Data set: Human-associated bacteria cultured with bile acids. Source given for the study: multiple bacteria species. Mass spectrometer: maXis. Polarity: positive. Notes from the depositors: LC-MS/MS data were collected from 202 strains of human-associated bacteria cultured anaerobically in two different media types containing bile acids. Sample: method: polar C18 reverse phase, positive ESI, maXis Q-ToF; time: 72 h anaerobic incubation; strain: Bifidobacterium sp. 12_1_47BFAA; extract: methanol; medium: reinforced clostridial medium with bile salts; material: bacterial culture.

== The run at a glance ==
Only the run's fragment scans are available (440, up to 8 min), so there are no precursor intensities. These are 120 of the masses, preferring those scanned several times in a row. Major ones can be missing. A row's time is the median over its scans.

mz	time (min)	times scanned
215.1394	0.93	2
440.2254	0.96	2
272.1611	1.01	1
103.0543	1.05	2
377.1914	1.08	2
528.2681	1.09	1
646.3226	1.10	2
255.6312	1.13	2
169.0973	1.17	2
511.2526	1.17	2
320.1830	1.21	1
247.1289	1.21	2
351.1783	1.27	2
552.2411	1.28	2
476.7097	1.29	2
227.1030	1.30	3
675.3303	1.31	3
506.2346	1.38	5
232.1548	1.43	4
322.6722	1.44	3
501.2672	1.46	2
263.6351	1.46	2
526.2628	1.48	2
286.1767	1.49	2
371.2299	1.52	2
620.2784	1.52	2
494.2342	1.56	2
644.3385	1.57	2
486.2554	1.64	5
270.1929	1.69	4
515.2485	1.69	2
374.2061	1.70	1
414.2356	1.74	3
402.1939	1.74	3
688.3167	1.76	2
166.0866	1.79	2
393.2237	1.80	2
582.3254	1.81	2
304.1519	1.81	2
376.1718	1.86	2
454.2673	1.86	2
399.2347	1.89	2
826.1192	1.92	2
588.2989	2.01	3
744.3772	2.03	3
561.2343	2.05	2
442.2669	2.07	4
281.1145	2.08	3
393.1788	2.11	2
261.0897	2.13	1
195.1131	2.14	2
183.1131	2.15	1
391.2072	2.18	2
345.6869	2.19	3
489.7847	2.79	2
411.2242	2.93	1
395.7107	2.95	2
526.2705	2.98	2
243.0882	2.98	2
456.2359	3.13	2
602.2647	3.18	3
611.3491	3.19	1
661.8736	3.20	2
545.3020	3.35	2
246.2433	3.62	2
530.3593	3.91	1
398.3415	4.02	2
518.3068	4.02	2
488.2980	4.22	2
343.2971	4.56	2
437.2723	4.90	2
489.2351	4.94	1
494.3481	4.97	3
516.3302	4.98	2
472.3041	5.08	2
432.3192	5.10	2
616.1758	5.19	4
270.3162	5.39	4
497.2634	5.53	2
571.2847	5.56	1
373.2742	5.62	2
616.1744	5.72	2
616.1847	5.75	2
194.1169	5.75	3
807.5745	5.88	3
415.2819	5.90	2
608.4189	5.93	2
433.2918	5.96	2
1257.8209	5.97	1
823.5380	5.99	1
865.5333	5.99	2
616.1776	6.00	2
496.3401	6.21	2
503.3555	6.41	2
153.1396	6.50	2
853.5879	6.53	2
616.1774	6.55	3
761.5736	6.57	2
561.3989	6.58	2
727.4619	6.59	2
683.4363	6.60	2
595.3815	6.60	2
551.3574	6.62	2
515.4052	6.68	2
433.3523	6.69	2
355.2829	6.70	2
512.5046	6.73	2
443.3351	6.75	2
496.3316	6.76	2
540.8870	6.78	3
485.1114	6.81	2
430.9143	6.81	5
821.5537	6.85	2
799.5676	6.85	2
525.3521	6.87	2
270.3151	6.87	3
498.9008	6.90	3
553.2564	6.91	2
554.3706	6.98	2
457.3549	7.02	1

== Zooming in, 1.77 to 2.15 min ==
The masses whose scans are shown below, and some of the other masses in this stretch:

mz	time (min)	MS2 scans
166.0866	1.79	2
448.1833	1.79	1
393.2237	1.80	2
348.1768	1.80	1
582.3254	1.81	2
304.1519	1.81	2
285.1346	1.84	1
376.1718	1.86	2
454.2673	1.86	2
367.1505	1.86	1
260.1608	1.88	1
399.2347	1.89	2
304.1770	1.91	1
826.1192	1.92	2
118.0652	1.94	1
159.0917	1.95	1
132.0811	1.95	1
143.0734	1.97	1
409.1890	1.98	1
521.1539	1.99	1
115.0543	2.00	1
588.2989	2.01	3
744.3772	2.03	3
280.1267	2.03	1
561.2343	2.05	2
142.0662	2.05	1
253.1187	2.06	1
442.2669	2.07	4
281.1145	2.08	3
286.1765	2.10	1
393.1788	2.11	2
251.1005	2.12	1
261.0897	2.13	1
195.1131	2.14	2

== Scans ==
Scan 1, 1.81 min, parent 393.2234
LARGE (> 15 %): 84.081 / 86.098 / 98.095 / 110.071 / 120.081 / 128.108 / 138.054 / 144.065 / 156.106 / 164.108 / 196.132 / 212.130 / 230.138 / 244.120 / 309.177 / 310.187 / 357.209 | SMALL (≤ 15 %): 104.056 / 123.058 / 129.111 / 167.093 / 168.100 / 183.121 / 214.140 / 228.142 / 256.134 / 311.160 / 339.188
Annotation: Ion formula probably C17H33N2O8+. This scan alone may not settle the call.
Peak assignments:
311.160 C15H23N2O5+
310.187 C13H28NO7+ loss of C4H5NO
244.120 C14H16N2O2+•
230.138 C11H20NO4+
212.130 C14H16N2+•
167.093 C9H13NO2+•
164.108 C10H14NO+
144.065 C6H10NO3+
138.054 C7H8NO2+
120.081 C8H10N+
84.081 C5H10N+

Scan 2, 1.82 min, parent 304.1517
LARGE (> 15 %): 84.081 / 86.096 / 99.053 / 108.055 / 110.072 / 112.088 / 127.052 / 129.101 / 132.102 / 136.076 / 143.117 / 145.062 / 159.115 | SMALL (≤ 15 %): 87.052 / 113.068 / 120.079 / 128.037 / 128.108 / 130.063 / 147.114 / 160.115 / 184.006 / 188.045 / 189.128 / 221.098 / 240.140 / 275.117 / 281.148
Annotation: Ion formula probably C12H22N3O6+. This scan alone may not settle the call.
Chance of each structure for C12H21N3O6 [M+H]+:
Asp-Gly-Leu, CC(C)CC(NC(=O)CNC(=O)C(N)CC(=O)O)C(=O)O, p=5%
Gly-Asp-Ile, CCC(C)C(NC(=O)C(CC(=O)O)NC(=O)CN)C(=O)O, p=4%
Asp-Gly-Ile, CCC(C)C(NC(=O)CNC(=O)C(N)CC(=O)O)C(=O)O, p=4%
other, p=87%
Peak assignments:
188.045 C9H6N3O2+
147.114 C6H15N2O2+
145.062 C5H9N2O3+
136.076 C8H10NO+
132.102 C6H14NO2+
129.101 C6H13N2O+
128.108 C7H14NO+
110.072 C5H8N3+
108.055 C5H6N3+
86.096 C5H12N+
84.081 C5H10N+

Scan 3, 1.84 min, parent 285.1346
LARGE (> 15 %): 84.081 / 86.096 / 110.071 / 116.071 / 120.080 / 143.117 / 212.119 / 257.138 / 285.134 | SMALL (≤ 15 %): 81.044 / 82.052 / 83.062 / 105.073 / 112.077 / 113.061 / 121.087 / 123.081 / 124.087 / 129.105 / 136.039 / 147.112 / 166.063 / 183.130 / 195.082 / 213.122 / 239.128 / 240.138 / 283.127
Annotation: Tentatively CYCLO(-HIS-PHE), O=C1NC(Cc2cnc[nH]2)C(=O)NC1Cc1ccccc1 or a related isomer (C15H16N4O2, [M+H]+). Class: Carboxylic acids and derivatives.
Peak assignments:
239.128 C14H15N4+ loss of CH2O2
212.119 C13H14N3+ loss of C2H3NO2
136.039 C7H6NO2+
124.087 C6H10N3+
123.081 C8H11O+
120.080 C8H10N+
116.071 C5H10NO2+
110.071 C5H8N3+
86.096 C5H12N+
84.081 C5H10N+
81.044 C4H5N2+

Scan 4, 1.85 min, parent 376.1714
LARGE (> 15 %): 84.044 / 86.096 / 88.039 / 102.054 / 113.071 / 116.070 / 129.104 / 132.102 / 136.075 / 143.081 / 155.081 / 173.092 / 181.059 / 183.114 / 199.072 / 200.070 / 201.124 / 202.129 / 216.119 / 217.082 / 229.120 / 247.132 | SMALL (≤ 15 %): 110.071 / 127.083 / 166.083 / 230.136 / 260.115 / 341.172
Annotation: Ion formula probably C15H26N3O8+.
Chance of each structure for C15H25N3O8 [M+H]+:
Glu-Asp-Leu, CC(C)CC(NC(=O)C(CC(=O)O)NC(=O)C(N)CCC(=O)O)C(=O)O, p=15%
Asp-Glu-Leu, CC(C)CC(NC(=O)C(CCC(=O)O)NC(=O)C(N)CC(=O)O)C(=O)O, p=8%
Glu-Asp-Ile, CCC(C)C(NC(=O)C(CC(=O)O)NC(=O)C(N)CCC(=O)O)C(=O)O, p=6%
Asp-Glu-Ile, CCC(C)C(NC(=O)C(CCC(=O)O)NC(=O)C(N)CC(=O)O)C(=O)O, p=6%
other, p=65%
Peak assignments:
260.115 C14H16N2O3+•
247.132 C13H17N3O2+•
229.120 C13H15N3O+•
217.082 C8H13N2O5+
201.124 C9H17N2O3+
200.070 C12H10NO2+
199.072 C8H11N2O4+
183.114 C9H15N2O2+
173.092 C7H13N2O3+
166.083 C4H12N3O4+
155.081 C7H11N2O2+
143.081 C6H11N2O2+
136.075 C8H10NO+
132.102 C6H14NO2+
116.070 C5H10NO2+
113.071 C5H9N2O+
110.071 C5H8N3+
102.054 C4H8NO2+
88.039 C3H6NO2+
86.096 C5H12N+
84.044 C4H6NO+

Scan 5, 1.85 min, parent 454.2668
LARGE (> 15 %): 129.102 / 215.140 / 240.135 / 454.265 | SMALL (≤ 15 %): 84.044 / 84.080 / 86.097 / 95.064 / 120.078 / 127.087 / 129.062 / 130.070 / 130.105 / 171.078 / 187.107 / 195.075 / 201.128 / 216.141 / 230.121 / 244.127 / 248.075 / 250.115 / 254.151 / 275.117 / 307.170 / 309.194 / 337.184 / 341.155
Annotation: Likely formula C21H35N5O6 ([M+H]+, ion C21H36N5O6+). Class: Polypeptides.
Chance of each structure for C21H35N5O6 [M+H]+:
CC(C)C(NC(=O)C1CCCN1C(=O)C(CCCCN)NC(=O)C1CCC(=O)N1)C(=O)O (in silico), p=22%
other, p=78%
Peak assignments:
454.265 C21H36N5O6+ precursor
254.151 C12H20N3O3+
250.115 C7H16N5O5+
240.135 C11H18N3O3+
215.140 C10H19N2O3+
201.128 C14H17O+
187.107 C8H15N2O3+
129.102 C6H13N2O+
127.087 C6H11N2O+
86.097 C5H12N+
84.080 C5H10N+
84.044 C4H6NO+

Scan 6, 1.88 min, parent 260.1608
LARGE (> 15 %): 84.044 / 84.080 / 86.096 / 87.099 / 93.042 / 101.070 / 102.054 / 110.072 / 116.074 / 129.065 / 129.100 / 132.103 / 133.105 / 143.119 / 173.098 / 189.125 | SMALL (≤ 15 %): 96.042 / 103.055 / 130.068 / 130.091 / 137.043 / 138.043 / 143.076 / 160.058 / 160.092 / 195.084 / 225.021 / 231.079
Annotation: Likely formula C11H21N3O4 ([M+H]+, ion C11H22N3O4+).

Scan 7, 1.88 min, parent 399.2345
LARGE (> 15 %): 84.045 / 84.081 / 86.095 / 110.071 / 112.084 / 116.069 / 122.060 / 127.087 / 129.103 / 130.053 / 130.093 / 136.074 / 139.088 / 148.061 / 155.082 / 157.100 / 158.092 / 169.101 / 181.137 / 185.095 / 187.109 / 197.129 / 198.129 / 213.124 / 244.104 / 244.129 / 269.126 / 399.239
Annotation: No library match. No confident formula. Fragments with one fitting formula: 169.101 C13H13+, 158.092 C6H12N3O2+, 127.087 C6H11N2O+, 84.081 C5H10N+.

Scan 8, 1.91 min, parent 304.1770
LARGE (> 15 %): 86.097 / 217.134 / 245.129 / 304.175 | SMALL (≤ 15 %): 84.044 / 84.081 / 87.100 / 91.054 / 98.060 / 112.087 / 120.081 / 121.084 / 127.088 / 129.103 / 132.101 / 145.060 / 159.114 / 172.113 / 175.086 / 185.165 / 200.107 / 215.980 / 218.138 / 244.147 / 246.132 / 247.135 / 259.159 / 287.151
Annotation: [M+H]+ of C15H21N5O2; probably N=C(N)NCCCC1NC(=O)C(Cc2ccccc2)NC1=O or a near isomer. Class: Carboxylic acids and derivatives.
Peak assignments:
304.175 C15H22N5O2+ precursor
287.151 C15H19N4O2+ loss of NH3
245.129 C14H17N2O2+ loss of CH5N3
217.134 C13H17N2O+ loss of C2H5N3O
200.107 C13H14NO+
175.086 C10H11N2O+
132.101 C6H14NO2+
120.081 C8H10N+
98.060 C5H8NO+
86.097 C5H12N+
84.081 C5H10N+

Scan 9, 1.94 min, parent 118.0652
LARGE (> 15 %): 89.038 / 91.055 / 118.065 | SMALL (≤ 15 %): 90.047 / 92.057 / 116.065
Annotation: The ion is C8H8N+. This scan alone may not settle the call.
Peak assignments:
118.065 C8H8N+ precursor
91.055 C7H7+ loss of HCN
90.047 C7H6+•
89.038 C7H5+ loss of CH3N

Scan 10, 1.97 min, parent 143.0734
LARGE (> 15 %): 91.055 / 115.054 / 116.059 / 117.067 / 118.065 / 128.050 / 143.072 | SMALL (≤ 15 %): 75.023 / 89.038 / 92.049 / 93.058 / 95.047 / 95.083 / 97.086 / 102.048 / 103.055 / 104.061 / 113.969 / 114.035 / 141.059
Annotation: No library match. No confident formula. Fragments with one fitting formula: 128.050 C9H6N+, 115.054 C9H7+, 89.038 C7H5+.

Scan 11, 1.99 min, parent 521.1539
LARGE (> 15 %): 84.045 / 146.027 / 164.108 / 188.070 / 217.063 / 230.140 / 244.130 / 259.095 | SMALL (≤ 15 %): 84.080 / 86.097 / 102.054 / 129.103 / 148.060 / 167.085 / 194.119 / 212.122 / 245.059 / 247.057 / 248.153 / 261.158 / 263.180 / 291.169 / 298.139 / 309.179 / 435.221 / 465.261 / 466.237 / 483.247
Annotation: Ion formula probably C19H29N4O11S+.
Peak assignments:
298.139 C13H20N3O5+
291.169 C16H23N2O3+
261.158 C15H21N2O2+
259.095 C7H19N2O6S+
230.140 C11H20NO4+
212.122 C10H18N3S+
188.070 C11H10NO2+
148.060 C5H10NO4+
146.027 C5H8NO2S+
129.103 C6H13N2O+
102.054 C4H8NO2+
86.097 C5H12N+
84.080 C5H10N+
84.045 C4H6NO+

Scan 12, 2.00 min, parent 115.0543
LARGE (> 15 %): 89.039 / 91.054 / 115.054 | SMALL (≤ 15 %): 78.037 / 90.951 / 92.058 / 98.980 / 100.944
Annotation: The ion is C9H7+. May be an in-source fragment.

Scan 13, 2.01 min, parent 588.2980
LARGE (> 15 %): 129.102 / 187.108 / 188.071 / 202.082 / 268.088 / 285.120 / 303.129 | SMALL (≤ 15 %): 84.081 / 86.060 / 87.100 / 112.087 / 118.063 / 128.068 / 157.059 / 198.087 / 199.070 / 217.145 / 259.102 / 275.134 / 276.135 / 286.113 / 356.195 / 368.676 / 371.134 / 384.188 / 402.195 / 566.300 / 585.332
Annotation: Ion formula probably C24H42N7O10+. This scan alone may not settle the call.
Peak assignments:
402.195 C11H28N7O9+
371.134 C17H23O9+
285.120 C11H17N4O5+
275.134 C10H19N4O5+
259.102 C8H19O9+
198.087 C8H12N3O3+
188.071 C11H10NO2+
187.108 C8H15N2O3+
129.102 C6H13N2O+
112.087 C5H10N3+
86.060 C4H8NO+
84.081 C5H10N+

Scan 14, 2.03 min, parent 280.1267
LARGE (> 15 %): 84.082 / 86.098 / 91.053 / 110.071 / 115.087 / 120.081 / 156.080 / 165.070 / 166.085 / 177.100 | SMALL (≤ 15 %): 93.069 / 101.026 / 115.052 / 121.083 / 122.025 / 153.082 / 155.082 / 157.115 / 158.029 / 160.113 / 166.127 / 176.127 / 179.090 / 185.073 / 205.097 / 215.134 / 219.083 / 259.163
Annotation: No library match. No confident formula. Fragments with one fitting formula: 120.081 C8H10N+, 115.087 C5H11N2O+, 93.069 C7H9+, 84.082 C5H10N+.

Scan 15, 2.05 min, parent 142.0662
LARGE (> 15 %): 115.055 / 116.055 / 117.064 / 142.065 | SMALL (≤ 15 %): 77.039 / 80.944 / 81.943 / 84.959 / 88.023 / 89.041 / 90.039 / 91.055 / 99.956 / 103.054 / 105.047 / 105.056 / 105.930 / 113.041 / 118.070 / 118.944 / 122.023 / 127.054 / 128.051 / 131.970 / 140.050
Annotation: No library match. No confident formula. Precursor loses HCN to 115.055. Fragments with one fitting formula: 127.054 C10H7+.

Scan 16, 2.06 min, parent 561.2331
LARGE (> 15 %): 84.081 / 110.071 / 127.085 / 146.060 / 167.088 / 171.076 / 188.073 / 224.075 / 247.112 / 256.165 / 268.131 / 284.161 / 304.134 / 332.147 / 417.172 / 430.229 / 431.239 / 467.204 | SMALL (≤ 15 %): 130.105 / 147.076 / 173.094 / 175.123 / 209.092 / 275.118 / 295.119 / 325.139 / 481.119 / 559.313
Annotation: Tentatively phosphoramidon, CC(C)CC(NP(=O)(O)OC1OC(C)C(O)C(O)C1O)C(=O)NC(Cc1c[nH]c2ccccc12)C(=O)O or a related isomer (C23H34N3O10P, [M+NH4]+). This scan alone may not settle the call.
Peak assignments:
417.172 C13H30N4O9P+
268.131 C10H23NO5P+
256.165 C12H22N3O3+
209.092 C10H13N2O3+
175.123 C11H15N2+
171.076 C7H11N2O3+
147.076 C5H11N2O3+
146.060 C9H8NO+
110.071 C5H8N3+
84.081 C5H10N+

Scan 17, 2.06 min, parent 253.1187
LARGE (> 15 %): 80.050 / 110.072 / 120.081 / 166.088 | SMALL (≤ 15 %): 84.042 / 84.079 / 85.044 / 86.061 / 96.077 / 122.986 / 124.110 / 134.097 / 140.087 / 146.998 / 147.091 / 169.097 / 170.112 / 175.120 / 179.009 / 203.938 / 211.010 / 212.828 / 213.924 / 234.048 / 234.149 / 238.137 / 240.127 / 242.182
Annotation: Ion formula probably C12H17N2O4+.
Chance of each structure for C12H16N2O4 [M+H]+:
Ser-phe, NC(CO)C(=O)NC(Cc1ccccc1)C(=O)O, p=15%
H-Phe-Ser-OH, NC(Cc1ccccc1)C(=O)NC(CO)C(=O)O, p=7%
other, p=78%
Peak assignments:
169.097 C8H13N2O2+ loss of C4H4O2
147.091 C9H11N2+
134.097 C9H12N+
120.081 C8H10N+
86.061 C4H8NO+

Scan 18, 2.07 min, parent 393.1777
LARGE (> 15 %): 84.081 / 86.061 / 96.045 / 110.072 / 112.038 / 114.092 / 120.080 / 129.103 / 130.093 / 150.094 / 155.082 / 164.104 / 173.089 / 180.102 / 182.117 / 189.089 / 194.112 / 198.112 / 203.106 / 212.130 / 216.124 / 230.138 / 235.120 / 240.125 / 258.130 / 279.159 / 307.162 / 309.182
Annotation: Ion formula probably C18H25N4O6+. This scan alone may not settle the call.
Peak assignments:
309.182 C16H25N2O4+ loss of C2N2O2
240.125 C15H16N2O+•
235.120 C11H15N4O2+
230.138 C11H20NO4+
216.124 C10H18NO4+
212.130 C14H16N2+•
203.106 C13H15O2+
198.112 C10H16NO3+
194.112 C6H16N3O4+
189.089 C10H11N3O+•
180.102 C10H14NO2+
164.104 C5H14N3O3+
155.082 C7H11N2O2+
129.103 C6H13N2O+
120.080 C8H10N+
114.092 C6H12NO+
110.072 C5H8N3+
96.045 C5H6NO+
86.061 C4H8NO+
84.081 C5H10N+

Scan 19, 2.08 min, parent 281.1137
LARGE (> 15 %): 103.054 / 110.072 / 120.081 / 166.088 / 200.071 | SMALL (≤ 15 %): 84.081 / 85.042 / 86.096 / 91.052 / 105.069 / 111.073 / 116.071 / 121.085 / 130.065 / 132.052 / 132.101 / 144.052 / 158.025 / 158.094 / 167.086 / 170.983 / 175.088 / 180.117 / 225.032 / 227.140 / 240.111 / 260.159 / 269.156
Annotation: Tentatively Asp-Phe, NC(CC(=O)O)C(=O)NC(Cc1ccccc1)C(=O)O or a related isomer (C13H16N2O5, [M+H]+). Class: Carboxylic acids and derivatives.
Peak assignments:
200.071 C12H10NO2+
175.088 C10H11N2O+
130.065 C9H8N+
120.081 C8H10N+
116.071 C5H10NO2+
105.069 C8H9+
103.054 C8H7+
86.096 C5H12N+
84.081 C5H10N+

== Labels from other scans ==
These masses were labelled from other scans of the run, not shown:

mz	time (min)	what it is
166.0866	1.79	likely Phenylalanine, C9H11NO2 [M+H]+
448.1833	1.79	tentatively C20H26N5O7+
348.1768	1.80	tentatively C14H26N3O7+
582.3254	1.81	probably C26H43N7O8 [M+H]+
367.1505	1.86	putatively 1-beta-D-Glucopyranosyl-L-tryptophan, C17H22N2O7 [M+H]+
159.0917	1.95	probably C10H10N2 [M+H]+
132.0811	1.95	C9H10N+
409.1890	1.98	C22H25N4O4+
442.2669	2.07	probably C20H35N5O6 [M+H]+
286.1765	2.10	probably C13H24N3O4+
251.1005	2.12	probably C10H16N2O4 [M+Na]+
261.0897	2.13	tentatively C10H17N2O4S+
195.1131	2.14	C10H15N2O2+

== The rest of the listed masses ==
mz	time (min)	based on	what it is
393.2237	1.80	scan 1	tentatively C17H33N2O8+
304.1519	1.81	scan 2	tentatively C12H22N3O6+
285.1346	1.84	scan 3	tentatively CYCLO(-HIS-PHE) or an isomer, C15H16N4O2 [M+H]+
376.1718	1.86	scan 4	tentatively C15H26N3O8+
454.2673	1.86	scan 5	probably C21H35N5O6 [M+H]+
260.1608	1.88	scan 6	probably C11H21N3O4 [M+H]+
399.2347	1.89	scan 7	unassigned
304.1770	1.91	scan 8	likely N=C(N)NCCCC1NC(=O)C(Cc2ccccc2)NC1=O or an isomer, C15H21N5O2 [M+H]+
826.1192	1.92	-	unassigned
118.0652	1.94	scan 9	probably C8H8N+
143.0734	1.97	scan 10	unassigned
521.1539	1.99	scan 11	tentatively C19H29N4O11S+
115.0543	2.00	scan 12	probably C9H7+
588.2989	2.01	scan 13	tentatively C24H42N7O10+
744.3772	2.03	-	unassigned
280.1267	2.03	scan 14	unassigned
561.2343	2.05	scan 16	tentatively phosphoramidon or an isomer, C23H34N3O10P [M+NH4]+
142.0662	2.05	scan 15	unassigned
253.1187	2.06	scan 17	tentatively C12H17N2O4+
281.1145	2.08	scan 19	tentatively Asp-Phe or an isomer, C13H16N2O5 [M+H]+
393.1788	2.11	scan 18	tentatively C18H25N4O6+